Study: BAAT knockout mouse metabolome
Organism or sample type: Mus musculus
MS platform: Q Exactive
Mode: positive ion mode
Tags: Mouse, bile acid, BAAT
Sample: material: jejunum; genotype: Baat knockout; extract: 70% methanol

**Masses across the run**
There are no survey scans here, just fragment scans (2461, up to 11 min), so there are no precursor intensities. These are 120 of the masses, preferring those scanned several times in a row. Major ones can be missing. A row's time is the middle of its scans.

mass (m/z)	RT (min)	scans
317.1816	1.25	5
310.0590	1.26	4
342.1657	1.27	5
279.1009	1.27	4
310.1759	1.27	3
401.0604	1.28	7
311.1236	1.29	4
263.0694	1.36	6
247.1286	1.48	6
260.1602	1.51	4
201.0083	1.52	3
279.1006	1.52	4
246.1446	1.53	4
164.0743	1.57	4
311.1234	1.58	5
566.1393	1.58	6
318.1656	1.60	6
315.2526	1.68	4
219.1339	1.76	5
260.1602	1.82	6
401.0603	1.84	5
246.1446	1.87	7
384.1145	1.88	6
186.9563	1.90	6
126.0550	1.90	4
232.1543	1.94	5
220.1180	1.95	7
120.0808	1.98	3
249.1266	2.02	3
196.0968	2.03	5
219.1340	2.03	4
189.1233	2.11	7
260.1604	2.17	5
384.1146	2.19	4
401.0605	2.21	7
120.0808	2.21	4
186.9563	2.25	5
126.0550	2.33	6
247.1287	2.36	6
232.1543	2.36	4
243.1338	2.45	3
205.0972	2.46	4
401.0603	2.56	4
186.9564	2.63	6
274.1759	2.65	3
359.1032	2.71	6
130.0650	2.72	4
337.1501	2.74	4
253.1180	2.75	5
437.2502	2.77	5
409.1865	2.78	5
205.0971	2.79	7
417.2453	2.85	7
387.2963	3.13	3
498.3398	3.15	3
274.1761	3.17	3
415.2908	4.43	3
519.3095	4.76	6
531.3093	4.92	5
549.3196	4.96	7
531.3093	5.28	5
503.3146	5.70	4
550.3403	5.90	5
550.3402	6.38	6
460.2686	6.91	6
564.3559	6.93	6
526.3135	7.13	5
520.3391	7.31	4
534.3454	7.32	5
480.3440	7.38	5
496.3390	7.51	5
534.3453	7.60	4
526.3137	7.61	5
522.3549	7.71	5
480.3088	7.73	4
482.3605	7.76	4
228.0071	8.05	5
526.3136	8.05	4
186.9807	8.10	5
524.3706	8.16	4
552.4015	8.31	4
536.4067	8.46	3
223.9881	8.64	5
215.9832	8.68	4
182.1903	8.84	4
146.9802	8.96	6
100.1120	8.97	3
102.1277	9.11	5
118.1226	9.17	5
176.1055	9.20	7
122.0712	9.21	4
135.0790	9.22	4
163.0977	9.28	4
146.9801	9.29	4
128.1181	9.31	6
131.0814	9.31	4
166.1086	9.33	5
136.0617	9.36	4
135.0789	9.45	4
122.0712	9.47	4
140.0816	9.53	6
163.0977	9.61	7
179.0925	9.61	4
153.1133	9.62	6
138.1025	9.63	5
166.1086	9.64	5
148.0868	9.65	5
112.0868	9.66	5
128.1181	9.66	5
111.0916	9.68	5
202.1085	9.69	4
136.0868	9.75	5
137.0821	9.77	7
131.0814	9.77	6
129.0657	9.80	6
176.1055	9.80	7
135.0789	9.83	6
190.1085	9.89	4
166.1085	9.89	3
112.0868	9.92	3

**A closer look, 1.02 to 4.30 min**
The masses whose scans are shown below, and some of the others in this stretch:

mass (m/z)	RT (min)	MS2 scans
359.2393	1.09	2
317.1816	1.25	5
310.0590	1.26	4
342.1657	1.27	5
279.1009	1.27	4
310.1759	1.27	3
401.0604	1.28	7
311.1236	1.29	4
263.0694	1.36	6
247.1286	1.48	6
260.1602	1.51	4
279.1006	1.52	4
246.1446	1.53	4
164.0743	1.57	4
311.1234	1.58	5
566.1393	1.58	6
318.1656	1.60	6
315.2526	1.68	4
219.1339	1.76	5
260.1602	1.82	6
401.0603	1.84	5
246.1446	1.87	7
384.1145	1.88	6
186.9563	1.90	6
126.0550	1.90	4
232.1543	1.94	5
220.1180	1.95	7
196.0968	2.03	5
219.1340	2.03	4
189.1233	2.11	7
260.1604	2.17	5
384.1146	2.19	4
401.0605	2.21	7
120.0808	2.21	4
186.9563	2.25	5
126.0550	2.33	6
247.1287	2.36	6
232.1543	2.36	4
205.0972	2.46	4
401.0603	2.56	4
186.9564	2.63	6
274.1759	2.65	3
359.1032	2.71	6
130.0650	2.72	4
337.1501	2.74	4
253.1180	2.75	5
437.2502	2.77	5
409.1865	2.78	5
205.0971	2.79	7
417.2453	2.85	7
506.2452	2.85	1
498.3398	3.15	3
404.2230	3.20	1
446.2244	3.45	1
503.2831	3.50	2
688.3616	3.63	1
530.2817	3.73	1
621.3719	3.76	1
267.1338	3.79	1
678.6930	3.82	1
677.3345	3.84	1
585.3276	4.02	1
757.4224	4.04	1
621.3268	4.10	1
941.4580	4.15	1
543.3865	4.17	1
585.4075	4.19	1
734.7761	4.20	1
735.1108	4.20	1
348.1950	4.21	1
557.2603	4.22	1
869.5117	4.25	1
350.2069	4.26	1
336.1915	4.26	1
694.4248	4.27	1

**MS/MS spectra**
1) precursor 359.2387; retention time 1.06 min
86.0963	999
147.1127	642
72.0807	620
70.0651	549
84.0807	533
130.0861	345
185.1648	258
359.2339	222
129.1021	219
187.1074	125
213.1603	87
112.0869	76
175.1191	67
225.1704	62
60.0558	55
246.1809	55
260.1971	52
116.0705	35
C15H31N6O4+; most likely C15H30N6O4 as [M+H]+. No structure assigned.
Structure candidates for C15H30N6O4 [M+H]+, most likely first:
  0.06 leucylalanylarginine, CC(C)CC(N)C(=O)NC(C)C(=O)NC(CCCN=C(N)N)C(=O)O
  0.05 alanylleucylarginine, CC(C)CC(NC(=O)C(C)N)C(=O)NC(CCCN=C(N)N)C(=O)O
  0.89 something else
Fragment ions:
  260.1971 C12H26N3O3+ (loss of C3H5N3O)
  246.1809 C11H24N3O3+
  225.1704 C11H21N4O+
  213.1603 C11H21N2O2+
  187.1074 C8H15N2O3+
  185.1648 C10H21N2O+
  175.1191 C6H15N4O2+
  147.1127 C6H15N2O2+
  130.0861 C6H12NO2+
  129.1021 C6H13N2O+
  112.0869 C5H10N3+
  86.0963 C5H12N+
  84.0807 C5H10N+
  72.0807 C4H10N+
  70.0651 C4H8N+

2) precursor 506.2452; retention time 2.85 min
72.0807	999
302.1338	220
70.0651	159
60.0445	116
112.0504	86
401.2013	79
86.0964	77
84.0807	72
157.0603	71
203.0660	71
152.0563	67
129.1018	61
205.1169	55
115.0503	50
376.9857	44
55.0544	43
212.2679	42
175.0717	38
C20H36N5O10+; most likely C20H35N5O10 as [M+H]+. No structure assigned.
Structure candidates for C20H35N5O10 [M+H]+, most likely first:
  0.13 CC(C)C(NC(=O)C(CO)NC(=O)C(N)CC(=O)O)C(=O)NC(C(=O)NC(CO)C(=O)O)C(C)C (in silico)
  0.87 something else
Fragment ions:
  401.2013 C17H29N4O7+
  302.1338 C12H20N3O6+
  203.0660 C7H11N2O5+
  157.0603 C6H9N2O3+
  152.0563 C5H6N5O+
  129.1018 C6H13N2O+
  115.0503 C4H7N2O2+
  112.0504 C4H6N3O+
  86.0964 C5H12N+
  84.0807 C5H10N+
  72.0807 C4H10N+
  70.0651 C4H8N+
  60.0445 C2H6NO+
  55.0544 C4H7+

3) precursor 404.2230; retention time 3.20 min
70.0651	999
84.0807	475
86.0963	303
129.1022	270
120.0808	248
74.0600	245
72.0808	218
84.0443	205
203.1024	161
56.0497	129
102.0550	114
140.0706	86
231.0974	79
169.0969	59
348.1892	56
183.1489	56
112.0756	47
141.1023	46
Small ions: 169.0969 C8H13N2O2+, 140.0706 C7H10NO2+, 129.1022 C6H13N2O+, 120.0808 C8H10N+, 102.0550 C4H8NO2+, 86.0963 C5H12N+, 84.0807 C5H10N+, 84.0443 C4H6NO+, 74.0600 C3H8NO+, 72.0808 C4H10N+, 70.0651 C4H8N+, 56.0497 C3H6N+. Commonly read as 120.0808 (phenylalanine immonium), 86.0963 (leucine or isoleucine immonium), 84.0807 (lysine or pipecolate immonium), though other structures fit. No formula scored well. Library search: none.

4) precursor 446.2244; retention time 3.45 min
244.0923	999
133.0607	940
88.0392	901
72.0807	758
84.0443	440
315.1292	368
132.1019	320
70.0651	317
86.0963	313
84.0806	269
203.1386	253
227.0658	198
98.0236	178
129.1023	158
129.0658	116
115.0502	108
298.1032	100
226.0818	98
C18H32N5O8+; most likely C18H31N5O8 as [M+H]+. No structure assigned.
Structure candidates for C18H31N5O8 [M+H]+, most likely first:
  0.11 CC(C)CC(NC(=O)C(C)NC(=O)C(CCC(N)=O)NC(=O)C(N)CC(=O)O)C(=O)O (in silico)
  0.04 CCC(C)C(NC(=O)C(C)NC(=O)C(CCC(N)=O)NC(=O)C(N)CC(=O)O)C(=O)O (in silico)
  0.85 something else
Fragment ions:
  315.1292 C12H19N4O6+
  298.1032 C12H16N3O6+
  244.0923 C9H14N3O5+
  227.0658 C9H11N2O5+
  226.0818 C9H12N3O4+
  203.1386 C9H19N2O3+
  133.0607 C4H9N2O3+
  132.1019 C6H14NO2+
  129.1023 C6H13N2O+
  129.0658 C5H9N2O2+
  115.0502 C4H7N2O2+
  98.0236 C4H4NO2+
  88.0392 C3H6NO2+
  86.0963 C5H12N+
  84.0806 C5H10N+
  84.0443 C4H6NO+
  72.0807 C4H10N+
  70.0651 C4H8N+

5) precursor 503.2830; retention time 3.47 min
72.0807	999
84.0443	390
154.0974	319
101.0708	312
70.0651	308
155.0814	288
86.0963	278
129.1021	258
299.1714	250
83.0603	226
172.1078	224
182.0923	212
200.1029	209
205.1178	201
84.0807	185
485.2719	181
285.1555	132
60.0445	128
C21H39N6O8+; most likely C21H38N6O8 as [M+H]+. No structure assigned. Class: Carboxylic acids and derivatives.
Structure candidates for C21H38N6O8 [M+H]+, most likely first:
  0.22 CC(NC(=O)C(N)CCC(N)=O)C(=O)NC(C(=O)NC(CO)C(=O)NC(C(=O)O)C(C)C)C(C)C (in silico)
  0.78 something else
Fragment ions:
  485.2719 C21H37N6O7+ (loss of H2O)
  299.1714 C13H23N4O4+
  285.1555 C12H21N4O4+
  205.1178 C8H17N2O4+
  200.1029 C8H14N3O3+
  182.0923 C8H12N3O2+
  172.1078 C7H14N3O2+
  155.0814 C7H11N2O2+
  154.0974 C7H12N3O+
  129.1021 C6H13N2O+
  101.0708 C4H9N2O+
  86.0963 C5H12N+
  84.0807 C5H10N+
  84.0443 C4H6NO+
  83.0603 C4H7N2+
  72.0807 C4H10N+
  70.0651 C4H8N+
  60.0445 C2H6NO+

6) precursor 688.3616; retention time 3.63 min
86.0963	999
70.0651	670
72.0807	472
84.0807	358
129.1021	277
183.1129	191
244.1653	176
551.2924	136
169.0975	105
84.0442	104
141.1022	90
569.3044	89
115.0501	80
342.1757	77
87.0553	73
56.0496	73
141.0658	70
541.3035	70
Small ions: 169.0975 C8H13N2O2+, 141.1022 C7H13N2O+, 141.0658 C6H9N2O2+, 129.1021 C6H13N2O+, 115.0501 C4H7N2O2+, 87.0553 C3H7N2O+, 86.0963 C5H12N+, 84.0807 C5H10N+, 84.0442 C4H6NO+, 72.0807 C4H10N+, 70.0651 C4H8N+, 56.0496 C3H6N+. Commonly read as 86.0963 (leucine or isoleucine immonium), 84.0807 (lysine or pipecolate immonium), 70.0651 (proline immonium), though other structures fit. No formula scored well. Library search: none.

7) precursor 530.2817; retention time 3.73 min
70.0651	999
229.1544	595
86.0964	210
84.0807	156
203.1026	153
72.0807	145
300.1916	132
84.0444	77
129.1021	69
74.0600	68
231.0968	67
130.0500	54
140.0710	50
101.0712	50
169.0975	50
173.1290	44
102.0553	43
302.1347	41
C23H40N5O9+; most likely C23H39N5O9 as [M+H]+. No structure assigned. Class: Polypeptides.
Fragment ions:
  302.1347 C12H20N3O6+
  300.1916 C14H26N3O4+
  231.0968 C9H15N2O5+
  229.1544 C11H21N2O3+
  203.1026 C8H15N2O4+
  173.1290 C8H17N2O2+
  169.0975 C8H13N2O2+
  140.0710 C7H10NO2+
  130.0500 C5H8NO3+
  129.1021 C6H13N2O+
  102.0553 C4H8NO2+
  101.0712 C4H9N2O+
  86.0964 C5H12N+
  84.0807 C5H10N+
  84.0444 C4H6NO+
  74.0600 C3H8NO+
  72.0807 C4H10N+
  70.0651 C4H8N+

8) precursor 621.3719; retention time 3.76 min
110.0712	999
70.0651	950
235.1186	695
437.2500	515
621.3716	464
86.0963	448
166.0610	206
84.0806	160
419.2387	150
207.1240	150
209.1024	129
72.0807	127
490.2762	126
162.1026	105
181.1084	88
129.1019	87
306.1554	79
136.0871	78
C29H49N8O7+; most likely C29H48N8O7 as [M+H]+. No structure assigned. Class: Polypeptides.
Fragment ions:
  621.3716 precursor
  490.2762 C23H36N7O5+
  437.2500 C20H33N6O5+
  419.2387 C20H31N6O4+
  235.1186 C11H15N4O2+
  207.1240 C10H15N4O+
  181.1084 C8H13N4O+
  166.0610 C7H8N3O2+
  162.1026 C9H12N3+
  136.0871 C7H10N3+
  129.1019 C6H13N2O+
  110.0712 C5H8N3+
  86.0963 C5H12N+
  84.0806 C5H10N+
  72.0807 C4H10N+
  70.0651 C4H8N+

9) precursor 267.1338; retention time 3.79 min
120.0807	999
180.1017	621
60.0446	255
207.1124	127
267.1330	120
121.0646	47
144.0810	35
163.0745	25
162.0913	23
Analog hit: 3-hydroxypentanoyl phenylalanine | CCC(O)CC(=O)NC(Cc1ccccc1)C(=O)O | [M+H]+ | delta +0.9952 | +N -CH. (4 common, 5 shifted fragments) Likely C13H18N2O4, observed as [M+H]+. The link is tentative.
Fragment ions:
  267.1330 precursor
  207.1124 C11H15N2O2+ (loss of C2H4O2)
  180.1017 C10H14NO2+ (loss of C3H5NO2)
  163.0745 C10H11O2+
  121.0646 C8H9O+
  120.0807 C8H10N+
  60.0446 C2H6NO+

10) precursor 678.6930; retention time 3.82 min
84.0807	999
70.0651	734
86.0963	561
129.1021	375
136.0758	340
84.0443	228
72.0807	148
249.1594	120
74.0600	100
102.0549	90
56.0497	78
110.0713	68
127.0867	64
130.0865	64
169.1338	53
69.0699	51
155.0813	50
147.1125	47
Small ions: 169.1338 C9H17N2O+, 136.0758 C8H10NO+, 130.0865 C6H12NO2+, 129.1021 C6H13N2O+, 127.0867 C6H11N2O+, 110.0713 C5H8N3+, 102.0549 C4H8NO2+, 86.0963 C5H12N+, 84.0807 C5H10N+, 84.0443 C4H6NO+, 74.0600 C3H8NO+, 72.0807 C4H10N+, 70.0651 C4H8N+, 69.0699 C5H9+, 56.0497 C3H6N+. Commonly read as 136.0758 (tyrosine immonium), 86.0963 (leucine or isoleucine immonium), 84.0807 (lysine or pipecolate immonium), though other structures fit. No formula scored well. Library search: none.

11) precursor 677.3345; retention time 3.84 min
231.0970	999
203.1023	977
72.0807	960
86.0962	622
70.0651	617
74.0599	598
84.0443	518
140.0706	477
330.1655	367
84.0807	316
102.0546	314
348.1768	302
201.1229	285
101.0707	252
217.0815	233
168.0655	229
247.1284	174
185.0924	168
C28H49N6O13+; most likely C28H48N6O13 as [M+H]+. No structure assigned. Class: Carboxylic acids and derivatives.
Structure candidates for C28H48N6O13 [M+H]+, most likely first:
  0.14 CC(C)CC(NC(=O)C(CC(=O)O)NC(=O)C(NC(=O)C(NC(=O)C(CCC(=O)O)NC(=O)C(N)C(C)O)C(C)C)C(C)O)C(=O)O (in silico)
  0.86 something else
Fragment ions:
  348.1768 C14H26N3O7+
  330.1655 C14H24N3O6+
  247.1284 C10H19N2O5+
  231.0970 C9H15N2O5+
  217.0815 C8H13N2O5+
  203.1023 C8H15N2O4+
  201.1229 C9H17N2O3+
  185.0924 C8H13N2O3+
  168.0655 C8H10NO3+
  140.0706 C7H10NO2+
  102.0546 C4H8NO2+
  101.0707 C4H9N2O+
  86.0962 C5H12N+
  84.0807 C5H10N+
  84.0443 C4H6NO+
  74.0599 C3H8NO+
  72.0807 C4H10N+
  70.0651 C4H8N+

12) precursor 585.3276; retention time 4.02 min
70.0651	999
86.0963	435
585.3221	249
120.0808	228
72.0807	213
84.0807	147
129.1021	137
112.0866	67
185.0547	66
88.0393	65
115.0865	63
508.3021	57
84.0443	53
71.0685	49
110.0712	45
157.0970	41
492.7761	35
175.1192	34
Small ions: 129.1021 C6H13N2O+, 120.0808 C8H10N+, 115.0865 C5H11N2O+, 112.0866 C5H10N3+, 88.0393 C3H6NO2+, 86.0963 C5H12N+, 84.0807 C5H10N+, 84.0443 C4H6NO+, 72.0807 C4H10N+, 70.0651 C4H8N+. Commonly read as 120.0808 (phenylalanine immonium), 86.0963 (leucine or isoleucine immonium), 70.0651 (proline immonium), though other structures fit. Formula candidates: C31H45N4O7+, score 0.42. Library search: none.

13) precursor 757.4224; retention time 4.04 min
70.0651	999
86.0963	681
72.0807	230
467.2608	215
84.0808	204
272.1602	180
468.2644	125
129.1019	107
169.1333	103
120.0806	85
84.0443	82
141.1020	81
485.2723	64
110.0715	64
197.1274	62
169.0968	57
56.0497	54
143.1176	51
Small ions: 169.1333 C9H17N2O+, 169.0968 C8H13N2O2+, 143.1176 C7H15N2O+, 141.1020 C7H13N2O+, 129.1019 C6H13N2O+, 120.0806 C8H10N+, 110.0715 C5H8N3+, 86.0963 C5H12N+, 84.0808 C5H10N+, 84.0443 C4H6NO+, 72.0807 C4H10N+, 70.0651 C4H8N+, 56.0497 C3H6N+. Commonly read as 86.0963 (leucine or isoleucine immonium), 84.0808 (lysine or pipecolate immonium), 70.0651 (proline immonium), though other structures fit. Formula candidates: C36H61N4O13+, score 0.12. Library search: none.

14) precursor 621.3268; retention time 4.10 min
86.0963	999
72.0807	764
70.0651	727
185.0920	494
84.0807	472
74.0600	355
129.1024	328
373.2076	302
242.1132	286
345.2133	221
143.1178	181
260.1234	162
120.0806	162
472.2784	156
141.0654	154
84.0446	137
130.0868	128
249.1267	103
C26H49N6O9S+; most likely C26H48N6O9S as [M+H]+. No structure assigned. Class: Carboxylic acids and derivatives.
Fragment ions:
  472.2784 C18H42N5O7S+
  373.2076 C16H29N4O6+
  345.2133 C15H29N4O5+
  260.1234 C10H18N3O5+
  242.1132 C10H16N3O4+
  185.0920 C8H13N2O3+
  143.1178 C7H15N2O+
  141.0654 C6H9N2O2+
  130.0868 C6H12NO2+
  129.1024 C6H13N2O+
  120.0806 C8H10N+
  86.0963 C5H12N+
  84.0807 C5H10N+
  84.0446 C4H6NO+
  74.0600 C3H8NO+
  72.0807 C4H10N+
  70.0651 C4H8N+

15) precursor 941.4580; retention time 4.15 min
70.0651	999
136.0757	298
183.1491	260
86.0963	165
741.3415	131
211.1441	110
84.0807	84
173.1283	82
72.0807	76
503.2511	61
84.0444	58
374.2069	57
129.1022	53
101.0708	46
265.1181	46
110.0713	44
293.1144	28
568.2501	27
C45H65N8O14+; most likely C45H64N8O14 as [M+H]+. No structure assigned. Class: Carboxylic acids and derivatives.
Fragment ions:
  741.3415 C31H49N8O13+
  374.2069 C20H28N3O4+
  265.1181 C13H17N2O4+
  211.1441 C11H19N2O2+
  183.1491 C10H19N2O+
  173.1283 C8H17N2O2+
  136.0757 C8H10NO+
  129.1022 C6H13N2O+
  110.0713 C5H8N3+
  101.0708 C4H9N2O+
  86.0963 C5H12N+
  84.0807 C5H10N+
  84.0444 C4H6NO+
  72.0807 C4H10N+
  70.0651 C4H8N+

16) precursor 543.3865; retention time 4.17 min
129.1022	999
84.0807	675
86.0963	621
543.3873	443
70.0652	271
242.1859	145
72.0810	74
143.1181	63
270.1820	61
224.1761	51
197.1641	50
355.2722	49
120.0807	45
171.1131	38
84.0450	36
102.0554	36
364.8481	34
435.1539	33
C26H51N6O6+; most likely C26H50N6O6 as [M+H]+. No structure assigned.
Fragment ions:
  543.3873 precursor
  242.1859 C12H24N3O2+
  224.1761 C12H22N3O+
  197.1641 C11H21N2O+
  143.1181 C7H15N2O+
  129.1022 C6H13N2O+
  120.0807 C8H10N+
  86.0963 C5H12N+
  84.0807 C5H10N+
  72.0810 C4H10N+
  70.0652 C4H8N+

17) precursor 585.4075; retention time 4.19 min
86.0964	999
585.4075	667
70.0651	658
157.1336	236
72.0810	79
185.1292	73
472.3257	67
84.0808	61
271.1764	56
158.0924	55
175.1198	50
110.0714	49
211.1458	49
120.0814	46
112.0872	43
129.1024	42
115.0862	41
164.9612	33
C27H53N8O6+; most likely C27H52N8O6 as [M+H]+. No structure assigned.
Fragment ions:
  585.4075 precursor
  271.1764 C12H23N4O3+
  185.1292 C9H17N2O2+
  158.0924 C6H12N3O2+
  157.1336 C8H17N2O+
  129.1024 C6H13N2O+
  120.0814 C8H10N+
  115.0862 C5H11N2O+
  112.0872 C5H10N3+
  110.0714 C5H8N3+
  86.0964 C5H12N+
  84.0808 C5H10N+
  72.0810 C4H10N+
  70.0651 C4H8N+

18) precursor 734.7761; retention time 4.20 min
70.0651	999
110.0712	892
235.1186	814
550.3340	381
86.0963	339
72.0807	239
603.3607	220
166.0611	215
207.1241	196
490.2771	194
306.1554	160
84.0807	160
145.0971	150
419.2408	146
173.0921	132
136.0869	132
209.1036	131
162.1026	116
Small ions: 173.0921 C7H13N2O3+, 162.1026 C9H12N3+, 145.0971 C6H13N2O2+, 136.0869 C7H10N3+, 110.0712 C5H8N3+, 86.0963 C5H12N+, 84.0807 C5H10N+, 72.0807 C4H10N+, 70.0651 C4H8N+. Commonly read as 110.0712 (histidine immonium), 86.0963 (leucine or isoleucine immonium), 84.0807 (lysine or pipecolate immonium), though other structures fit. No formula scored well. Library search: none.

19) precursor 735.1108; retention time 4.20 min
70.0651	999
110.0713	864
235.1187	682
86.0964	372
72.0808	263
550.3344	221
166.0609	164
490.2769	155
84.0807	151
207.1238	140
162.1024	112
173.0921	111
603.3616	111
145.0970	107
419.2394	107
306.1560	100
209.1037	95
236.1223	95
Small ions: 173.0921 C7H13N2O3+, 162.1024 C9H12N3+, 145.0970 C6H13N2O2+, 110.0713 C5H8N3+, 86.0964 C5H12N+, 84.0807 C5H10N+, 72.0808 C4H10N+, 70.0651 C4H8N+. Commonly read as 110.0713 (histidine immonium), 86.0964 (leucine or isoleucine immonium), 84.0807 (lysine or pipecolate immonium), though other structures fit. No formula scored well. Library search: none.

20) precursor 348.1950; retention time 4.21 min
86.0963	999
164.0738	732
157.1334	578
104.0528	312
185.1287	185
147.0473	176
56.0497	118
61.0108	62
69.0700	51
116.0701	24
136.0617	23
C15H30N3O4S+; most likely C15H29N3O4S as [M+H]+. No structure assigned. Class: Carboxylic acids and derivatives.
Structure candidates for C15H29N3O4S [M+H]+, most likely first:
  0.11 CCC(C)C(NC(=O)C(C)N)C(=O)NC(CCSC)C(=O)OC (in silico)
  0.89 something else
Fragment ions:
  185.1287 C9H17N2O2+
  164.0738 C6H14NO2S+
  157.1334 C8H17N2O+
  147.0473 C6H11O2S+
  104.0528 C4H10NS+
  86.0963 C5H12N+
  69.0700 C5H9+
  61.0108 C2H5S+
  56.0497 C3H6N+

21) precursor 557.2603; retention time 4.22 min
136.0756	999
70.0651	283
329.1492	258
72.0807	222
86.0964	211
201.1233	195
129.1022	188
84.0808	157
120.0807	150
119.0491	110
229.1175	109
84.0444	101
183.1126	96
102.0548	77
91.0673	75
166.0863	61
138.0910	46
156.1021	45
C28H37N4O8+; most likely C28H36N4O8 as [M+H]+. No structure assigned. Class: Polypeptides.
Structure candidates for C28H36N4O8 [M+H]+, most likely first:
  0.20 CC(C)C(NC(=O)C(N)CCC(=O)O)C(=O)NC(Cc1ccc(O)cc1)C(=O)NC(Cc1ccccc1)C(=O)O (in silico)
  0.80 something else
Fragment ions:
  329.1492 C18H21N2O4+
  229.1175 C10H17N2O4+
  201.1233 C9H17N2O3+
  183.1126 C9H15N2O2+
  166.0863 C9H12NO2+
  156.1021 C8H14NO2+
  138.0910 C8H12NO+
  136.0756 C8H10NO+
  129.1022 C6H13N2O+
  120.0807 C8H10N+
  119.0491 C8H7O+
  102.0548 C4H8NO2+
  86.0964 C5H12N+
  84.0808 C5H10N+
  84.0444 C4H6NO+
  72.0807 C4H10N+
  70.0651 C4H8N+

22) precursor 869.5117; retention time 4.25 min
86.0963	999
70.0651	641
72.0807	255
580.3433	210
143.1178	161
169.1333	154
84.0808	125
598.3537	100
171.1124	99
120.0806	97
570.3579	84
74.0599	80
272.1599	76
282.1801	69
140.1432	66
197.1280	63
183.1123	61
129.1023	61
Tentative composition C44H69N8O10+. Another ion of the same compound would help confirm this.
Fragment ions:
  580.3433 C27H46N7O7+
  570.3579 C37H48NO4+
  282.1801 C14H24N3O3+
  272.1599 C12H22N3O4+
  197.1280 C10H17N2O2+
  183.1123 C9H15N2O2+
  171.1124 C8H15N2O2+
  169.1333 C9H17N2O+
  143.1178 C7H15N2O+
  140.1432 C9H18N+
  129.1023 C6H13N2O+
  120.0806 C8H10N+
  86.0963 C5H12N+
  84.0808 C5H10N+
  74.0599 C3H8NO+
  72.0807 C4H10N+
  70.0651 C4H8N+

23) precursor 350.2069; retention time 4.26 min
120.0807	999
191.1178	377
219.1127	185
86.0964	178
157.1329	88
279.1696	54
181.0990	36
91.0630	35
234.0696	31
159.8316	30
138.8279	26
C18H28N3O4+; most likely C18H27N3O4 as [M+H]+. No structure assigned.
Structure candidates for C18H27N3O4 [M+H]+, most likely first:
  0.16 Ala-Phe-Leu, CC(C)CC(NC(=O)C(Cc1ccccc1)NC(=O)C(C)N)C(=O)O
  0.12 Ala-Phe-Ile, CCC(C)C(NC(=O)C(Cc1ccccc1)NC(=O)C(C)N)C(=O)O
  0.72 something else
Fragment ions:
  279.1696 C15H23N2O3+ (loss of C3H5NO)
  219.1127 C12H15N2O2+
  191.1178 C11H15N2O+
  157.1329 C8H17N2O+
  120.0807 C8H10N+
  86.0964 C5H12N+

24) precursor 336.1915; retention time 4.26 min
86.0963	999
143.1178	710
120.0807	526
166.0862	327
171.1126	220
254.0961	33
C17H26N3O4+; most likely C17H25N3O4 as [M+H]+. No structure assigned.
Structure candidates for C17H25N3O4 [M+H]+, most likely first:
  0.22 Gly-Ile-Phe, CCC(C)C(NC(=O)CN)C(=O)NC(Cc1ccccc1)C(=O)O
  0.19 Gly-Leu-Phe, CC(C)CC(NC(=O)CN)C(=O)NC(Cc1ccccc1)C(=O)O
  0.59 something else
Fragment ions:
  171.1126 C8H15N2O2+
  166.0862 C9H12NO2+
  143.1178 C7H15N2O+
  120.0807 C8H10N+
  86.0963 C5H12N+

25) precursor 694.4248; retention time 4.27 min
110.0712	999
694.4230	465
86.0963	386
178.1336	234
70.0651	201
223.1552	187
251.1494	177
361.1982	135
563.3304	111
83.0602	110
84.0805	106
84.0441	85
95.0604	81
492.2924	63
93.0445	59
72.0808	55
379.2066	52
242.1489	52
C32H56N9O8+; most likely C32H55N9O8 as [M+H]+. No structure assigned.
Fragment ions:
  694.4230 precursor
  492.2924 C23H38N7O5+
  361.1982 C17H25N6O3+
  242.1489 C11H20N3O3+
  223.1552 C11H19N4O+
  178.1336 C10H16N3+
  110.0712 C5H8N3+
  95.0604 C5H7N2+
  93.0445 C5H5N2+
  86.0963 C5H12N+
  84.0805 C5H10N+
  84.0441 C4H6NO+
  83.0602 C4H7N2+
  72.0808 C4H10N+
  70.0651 C4H8N+

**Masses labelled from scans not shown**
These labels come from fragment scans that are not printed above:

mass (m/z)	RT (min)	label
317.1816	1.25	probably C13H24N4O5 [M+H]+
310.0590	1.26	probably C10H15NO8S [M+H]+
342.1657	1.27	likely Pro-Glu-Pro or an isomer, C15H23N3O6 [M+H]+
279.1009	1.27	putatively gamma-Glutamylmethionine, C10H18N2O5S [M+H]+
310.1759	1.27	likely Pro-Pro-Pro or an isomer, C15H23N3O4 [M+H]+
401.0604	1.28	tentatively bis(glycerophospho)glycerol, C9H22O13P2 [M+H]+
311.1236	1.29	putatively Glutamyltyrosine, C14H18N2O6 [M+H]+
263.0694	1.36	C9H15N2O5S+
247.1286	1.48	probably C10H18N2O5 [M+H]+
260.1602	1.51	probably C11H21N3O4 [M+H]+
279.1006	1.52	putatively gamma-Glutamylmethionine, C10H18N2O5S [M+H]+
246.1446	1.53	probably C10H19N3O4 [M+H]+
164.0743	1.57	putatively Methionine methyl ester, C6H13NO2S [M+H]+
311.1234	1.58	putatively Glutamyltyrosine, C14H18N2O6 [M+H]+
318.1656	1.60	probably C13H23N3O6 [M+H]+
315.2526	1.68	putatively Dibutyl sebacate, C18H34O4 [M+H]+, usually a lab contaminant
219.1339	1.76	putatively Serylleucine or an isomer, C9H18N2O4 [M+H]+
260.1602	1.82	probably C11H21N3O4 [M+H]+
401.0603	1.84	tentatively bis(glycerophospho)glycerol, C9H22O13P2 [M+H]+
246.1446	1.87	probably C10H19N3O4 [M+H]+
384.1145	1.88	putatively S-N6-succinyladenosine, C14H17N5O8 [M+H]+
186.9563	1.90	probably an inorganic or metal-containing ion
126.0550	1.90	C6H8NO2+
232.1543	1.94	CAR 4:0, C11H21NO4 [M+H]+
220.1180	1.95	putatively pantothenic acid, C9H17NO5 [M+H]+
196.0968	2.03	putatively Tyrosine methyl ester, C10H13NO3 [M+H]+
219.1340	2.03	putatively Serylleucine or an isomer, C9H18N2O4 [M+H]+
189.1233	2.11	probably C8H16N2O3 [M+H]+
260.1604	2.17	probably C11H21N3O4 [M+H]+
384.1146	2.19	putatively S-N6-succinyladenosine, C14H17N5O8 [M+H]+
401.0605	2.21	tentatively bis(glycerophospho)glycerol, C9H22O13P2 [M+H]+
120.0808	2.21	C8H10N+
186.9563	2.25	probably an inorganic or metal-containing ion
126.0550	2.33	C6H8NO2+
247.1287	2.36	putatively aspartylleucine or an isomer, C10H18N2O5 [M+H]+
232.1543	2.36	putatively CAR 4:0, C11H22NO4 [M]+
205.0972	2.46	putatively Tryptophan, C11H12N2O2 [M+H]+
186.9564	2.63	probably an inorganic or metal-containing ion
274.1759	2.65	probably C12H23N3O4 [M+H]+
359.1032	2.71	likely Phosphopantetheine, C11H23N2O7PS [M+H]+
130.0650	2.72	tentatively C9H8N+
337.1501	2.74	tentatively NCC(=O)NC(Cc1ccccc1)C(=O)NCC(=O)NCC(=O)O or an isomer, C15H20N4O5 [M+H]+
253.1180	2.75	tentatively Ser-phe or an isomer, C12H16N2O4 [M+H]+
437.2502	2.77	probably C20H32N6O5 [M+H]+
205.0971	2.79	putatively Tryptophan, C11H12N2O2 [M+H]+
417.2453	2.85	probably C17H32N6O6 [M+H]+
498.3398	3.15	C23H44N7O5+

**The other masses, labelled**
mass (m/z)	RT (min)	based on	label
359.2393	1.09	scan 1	probably C15H30N6O4 [M+H]+
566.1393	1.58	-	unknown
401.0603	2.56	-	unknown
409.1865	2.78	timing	probably [2M+H]+ of the molecule that gives 205.0971 (putatively Tryptophan)
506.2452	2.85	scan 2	probably C20H35N5O10 [M+H]+
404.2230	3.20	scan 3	unknown
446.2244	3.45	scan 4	probably C18H31N5O8 [M+H]+
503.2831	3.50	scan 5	probably C21H38N6O8 [M+H]+
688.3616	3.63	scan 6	unknown
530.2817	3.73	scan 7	probably C23H39N5O9 [M+H]+
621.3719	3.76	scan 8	probably C29H48N8O7 [M+H]+
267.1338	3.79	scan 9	probably C13H18N2O4 [M+H]+
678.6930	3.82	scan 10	unknown
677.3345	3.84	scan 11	probably C28H48N6O13 [M+H]+
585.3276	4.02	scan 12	unknown
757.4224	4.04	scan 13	unknown
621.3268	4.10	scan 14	probably C26H48N6O9S [M+H]+
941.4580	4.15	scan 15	probably C45H64N8O14 [M+H]+
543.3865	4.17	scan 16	probably C26H50N6O6 [M+H]+
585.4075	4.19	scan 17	probably C27H52N8O6 [M+H]+
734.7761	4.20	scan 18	unknown
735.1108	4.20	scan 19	unknown
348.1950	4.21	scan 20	probably C15H29N3O4S [M+H]+
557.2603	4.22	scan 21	probably C28H36N4O8 [M+H]+
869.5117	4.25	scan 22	tentatively C44H69N8O10+
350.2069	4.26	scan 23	probably C18H27N3O4 [M+H]+
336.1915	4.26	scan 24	probably C17H25N3O4 [M+H]+
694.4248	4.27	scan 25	probably C32H55N9O8 [M+H]+

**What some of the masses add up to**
- At 2.79 min, 2 masses probably come from one molecule, putatively Tryptophan (C11H12N2O2): 205.0971 [M+H]+ and 409.1865 [2M+H]+.